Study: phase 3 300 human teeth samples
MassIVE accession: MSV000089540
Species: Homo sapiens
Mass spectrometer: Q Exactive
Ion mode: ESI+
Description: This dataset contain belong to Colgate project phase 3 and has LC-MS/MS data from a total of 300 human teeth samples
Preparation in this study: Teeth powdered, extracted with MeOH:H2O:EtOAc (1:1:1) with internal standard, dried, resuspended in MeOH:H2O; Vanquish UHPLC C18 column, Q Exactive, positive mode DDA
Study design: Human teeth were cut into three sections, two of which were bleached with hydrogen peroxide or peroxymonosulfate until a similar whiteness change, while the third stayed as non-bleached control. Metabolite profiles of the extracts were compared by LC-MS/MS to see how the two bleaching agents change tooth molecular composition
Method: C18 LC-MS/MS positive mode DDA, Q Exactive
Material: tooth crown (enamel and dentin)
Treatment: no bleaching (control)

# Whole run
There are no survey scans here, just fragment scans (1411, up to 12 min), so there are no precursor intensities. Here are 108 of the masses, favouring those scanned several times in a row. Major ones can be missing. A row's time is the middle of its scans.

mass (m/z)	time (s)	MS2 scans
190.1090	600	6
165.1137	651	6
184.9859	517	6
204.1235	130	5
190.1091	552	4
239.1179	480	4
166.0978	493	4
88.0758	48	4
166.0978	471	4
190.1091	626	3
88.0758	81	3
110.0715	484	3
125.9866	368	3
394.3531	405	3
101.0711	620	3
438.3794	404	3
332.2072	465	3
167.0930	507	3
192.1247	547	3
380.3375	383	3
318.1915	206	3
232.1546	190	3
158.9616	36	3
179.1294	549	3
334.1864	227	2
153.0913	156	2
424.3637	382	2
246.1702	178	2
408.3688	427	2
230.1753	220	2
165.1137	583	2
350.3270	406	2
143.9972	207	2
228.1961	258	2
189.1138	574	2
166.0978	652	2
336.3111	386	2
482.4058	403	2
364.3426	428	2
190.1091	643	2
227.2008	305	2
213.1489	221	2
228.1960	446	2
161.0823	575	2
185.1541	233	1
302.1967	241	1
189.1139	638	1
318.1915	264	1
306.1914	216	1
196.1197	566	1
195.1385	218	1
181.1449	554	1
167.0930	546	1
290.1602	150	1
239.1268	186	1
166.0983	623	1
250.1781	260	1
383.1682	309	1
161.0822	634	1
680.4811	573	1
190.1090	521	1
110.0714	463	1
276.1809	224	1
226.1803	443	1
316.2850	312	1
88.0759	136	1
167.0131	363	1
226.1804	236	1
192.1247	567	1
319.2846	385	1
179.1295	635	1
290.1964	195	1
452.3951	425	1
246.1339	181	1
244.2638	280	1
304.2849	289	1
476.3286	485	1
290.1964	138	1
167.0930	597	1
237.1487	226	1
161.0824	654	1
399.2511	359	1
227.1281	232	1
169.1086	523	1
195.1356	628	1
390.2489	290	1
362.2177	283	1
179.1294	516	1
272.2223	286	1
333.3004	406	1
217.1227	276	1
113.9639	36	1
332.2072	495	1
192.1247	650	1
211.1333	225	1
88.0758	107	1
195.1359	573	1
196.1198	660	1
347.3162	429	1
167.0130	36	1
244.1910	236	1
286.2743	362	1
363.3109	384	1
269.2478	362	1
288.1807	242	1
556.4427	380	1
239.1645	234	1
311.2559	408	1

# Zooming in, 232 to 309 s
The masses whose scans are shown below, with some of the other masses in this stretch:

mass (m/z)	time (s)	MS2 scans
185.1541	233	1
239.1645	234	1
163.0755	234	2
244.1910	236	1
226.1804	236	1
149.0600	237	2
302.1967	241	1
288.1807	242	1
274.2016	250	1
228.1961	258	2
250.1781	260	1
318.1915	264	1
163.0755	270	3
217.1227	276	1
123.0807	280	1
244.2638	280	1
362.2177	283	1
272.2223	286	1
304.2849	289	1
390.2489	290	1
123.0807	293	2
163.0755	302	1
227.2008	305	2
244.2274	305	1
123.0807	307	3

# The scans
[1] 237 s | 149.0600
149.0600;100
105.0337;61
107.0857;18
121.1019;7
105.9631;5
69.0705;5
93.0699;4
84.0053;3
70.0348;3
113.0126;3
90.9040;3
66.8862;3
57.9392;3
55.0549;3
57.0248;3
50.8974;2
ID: C9H9O2+; most likely C9H8O2 as [M+H]+. No structure assigned.
Peaks:
- 149.0600 = C9H9O2+ (precursor)
- 105.0337 = C7H5O+
- 93.0699 = C7H9+
Structure candidates for C9H8O2 [M+H]+, most likely first:
- 0.43 Cinnamic acid, O=C(O)C=Cc1ccccc1
- 0.16 Vinyl benzoate, C=COC(=O)c1ccccc1
- 0.41 not listed

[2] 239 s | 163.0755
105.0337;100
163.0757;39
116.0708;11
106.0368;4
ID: Composition C10H11O2+; not identified further.
Peaks:
- 163.0757 = C10H11O2+ (precursor)
- 105.0337 = C7H5O+
Structure candidates for C10H10O2 [M+H]+, most likely first:
- 0.48 Benzoylacetone, CC(=O)CC(=O)c1ccccc1
- 0.10 Allyl benzoate, C=CCOC(=O)c1ccccc1
- 0.42 not listed

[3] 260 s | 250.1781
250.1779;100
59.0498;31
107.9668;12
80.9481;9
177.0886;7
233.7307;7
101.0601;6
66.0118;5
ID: [M+Na]+ of C13H25NO2; a weak lead is 13-aminotridec-8-enoic acid, NCCCCC=CCCCCCCC(=O)O or something close to it. Another ion of the same compound would help confirm this.
Peaks:
- 250.1779 = C13H25NNaO2+ (precursor)
- 177.0886 = C9H14NaO2+
- 101.0601 = C5H9O2+
- 59.0498 = C3H7O+

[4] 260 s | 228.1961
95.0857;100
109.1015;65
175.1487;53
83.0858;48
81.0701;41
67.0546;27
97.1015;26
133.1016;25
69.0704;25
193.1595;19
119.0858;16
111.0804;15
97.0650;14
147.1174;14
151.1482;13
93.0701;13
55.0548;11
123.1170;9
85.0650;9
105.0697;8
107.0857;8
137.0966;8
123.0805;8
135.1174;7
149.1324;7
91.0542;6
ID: Appears at about the same time as scan 3, and together they fit one molecule, C13H25NO2, as [M+Na]+ there and [M+H]+ here. The ion is then C13H26NO2+.
Peaks:
- 193.1595 = C13H21O+
- 175.1487 = C13H19+
- 151.1482 = C11H19+
- 149.1324 = C11H17+
- 147.1174 = C11H15+
- 135.1174 = C10H15+
- 133.1016 = C10H13+
- 123.1170 = C9H15+
- 123.0805 = C8H11O+
- 119.0858 = C9H11+
- 111.0804 = C7H11O+
- 109.1015 = C8H13+
- 107.0857 = C8H11+
- 105.0697 = C8H9+
- 97.1015 = C7H13+
- 97.0650 = C6H9O+
- 95.0857 = C7H11+
- 93.0701 = C7H9+
- 91.0542 = C7H7+
- 85.0650 = C5H9O+
- 83.0858 = C6H11+
- 81.0701 = C6H9+
- 69.0704 = C5H9+
- 67.0546 = C5H7+
- 55.0548 = C4H7+

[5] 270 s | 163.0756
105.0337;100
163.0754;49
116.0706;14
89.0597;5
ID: Composition C10H11O2+; not identified further.
Peaks:
- 163.0754 = C10H11O2+ (precursor)
- 105.0337 = C7H5O+
Structure candidates for C10H10O2 [M+H]+, most likely first:
- 0.48 Benzoylacetone, CC(=O)CC(=O)c1ccccc1
- 0.10 Allyl benzoate, C=CCOC(=O)c1ccccc1
- 0.42 not listed

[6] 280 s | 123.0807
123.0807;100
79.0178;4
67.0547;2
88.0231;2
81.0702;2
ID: Composition C8H11O+; not identified further. Possibly formed in the source.
Peaks:
- 123.0807 = C8H11O+ (precursor)
- 81.0702 = C6H9+
- 79.0178 = C5H3O+
- 67.0547 = C5H7+

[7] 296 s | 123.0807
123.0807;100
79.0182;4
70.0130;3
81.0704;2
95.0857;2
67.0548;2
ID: C8H11O+; most likely C8H10O as [M+H]+. No structure assigned.
Peaks:
- 123.0807 = C8H11O+ (precursor)
- 95.0857 = C7H11+
- 81.0704 = C6H9+
- 79.0182 = C5H3O+
- 67.0548 = C5H7+
Structure candidates for C8H10O [M+H]+, most likely first:
- 0.08 4-Methylbenzyl alcohol, Cc1ccc(CO)cc1
- 0.04 2-Phenylethanol, OCCc1ccccc1
- 0.04 5-ethylcyclopenta-1,3-diene-1-carbaldehyde, CCC1C=CC=C1C=O (in silico)
- 0.84 not listed

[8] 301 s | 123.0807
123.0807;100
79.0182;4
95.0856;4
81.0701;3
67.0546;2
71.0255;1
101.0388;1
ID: C8H11O+; most likely C8H10O as [M+H]+. No structure assigned.
Peaks:
- 123.0807 = C8H11O+ (precursor)
- 95.0856 = C7H11+
- 81.0701 = C6H9+
- 79.0182 = C5H3O+
- 67.0546 = C5H7+
Structure candidates for C8H10O [M+H]+, most likely first:
- 0.18 2-Methylbenzyl alcohol, Cc1ccccc1CO
- 0.04 6-methylbicyclo[2.2.1]hept-5-en-2-one, CC1=CC2CC(=O)C1C2
- 0.03 4-ethylidene-2-methylcyclopent-2-en-1-one, CC=C1C=C(C)C(=O)C1
- 0.03 2-Phenylethanol, OCCc1ccccc1
- 0.72 not listed

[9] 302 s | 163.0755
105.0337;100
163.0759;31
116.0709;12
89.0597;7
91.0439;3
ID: C10H11O2+; most likely C10H10O2 as [M+H]+. No structure assigned.
Peaks:
- 163.0759 = C10H11O2+ (precursor)
- 105.0337 = C7H5O+
Structure candidates for C10H10O2 [M+H]+, most likely first:
- 0.28 1-hexa-1,3,5-triynoxybutan-2-ol, C#CC#CC#COCC(O)CC
- 0.11 Allyl benzoate, C=CCOC(=O)c1ccccc1
- 0.09 Benzoylacetone, CC(=O)CC(=O)c1ccccc1
- 0.52 not listed

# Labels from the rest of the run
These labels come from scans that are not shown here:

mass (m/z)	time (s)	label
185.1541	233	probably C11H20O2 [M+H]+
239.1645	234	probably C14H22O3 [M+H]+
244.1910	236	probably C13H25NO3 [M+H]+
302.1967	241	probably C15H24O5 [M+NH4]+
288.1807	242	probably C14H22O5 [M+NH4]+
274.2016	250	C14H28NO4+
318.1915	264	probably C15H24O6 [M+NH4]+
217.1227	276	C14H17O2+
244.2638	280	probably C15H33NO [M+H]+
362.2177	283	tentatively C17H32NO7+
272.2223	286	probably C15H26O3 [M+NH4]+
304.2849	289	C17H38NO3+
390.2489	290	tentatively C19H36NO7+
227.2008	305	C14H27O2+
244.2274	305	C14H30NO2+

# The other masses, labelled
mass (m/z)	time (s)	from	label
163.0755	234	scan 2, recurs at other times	C10H11O2+ (perhaps background, or a peak's tail)
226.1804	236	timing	probably [M+H-H2O]+ of the molecule that gives 244.1910 (C13H25NO3)
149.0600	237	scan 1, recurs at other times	probably C9H8O2 [M+H]+ (perhaps background, or a peak's tail)
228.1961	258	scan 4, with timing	probably [M+H]+ of the molecule that gives 250.1781 (tentatively 13-aminotridec-8-enoic acid or an isomer)
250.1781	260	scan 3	tentatively 13-aminotridec-8-enoic acid or an isomer, C13H25NO2 [M+Na]+
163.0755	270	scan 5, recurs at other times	C10H11O2+ (perhaps background, or a peak's tail)
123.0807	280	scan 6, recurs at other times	C8H11O+ (perhaps background, or a peak's tail)
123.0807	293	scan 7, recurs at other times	probably C8H10O [M+H]+ (perhaps background, or a peak's tail)
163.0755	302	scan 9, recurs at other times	probably C10H10O2 [M+H]+ (perhaps background, or a peak's tail)
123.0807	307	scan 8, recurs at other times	probably C8H10O [M+H]+ (perhaps background, or a peak's tail)

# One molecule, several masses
- At 236 s, 2 masses probably come from one molecule, C13H25NO3: 244.1910 [M+H]+ and 226.1804 [M+H-H2O]+.
- At 260 s, 2 masses probably come from one molecule, tentatively 13-aminotridec-8-enoic acid or an isomer (C13H25NO2): 250.1781 [M+Na]+ and 228.1961 [M+H]+.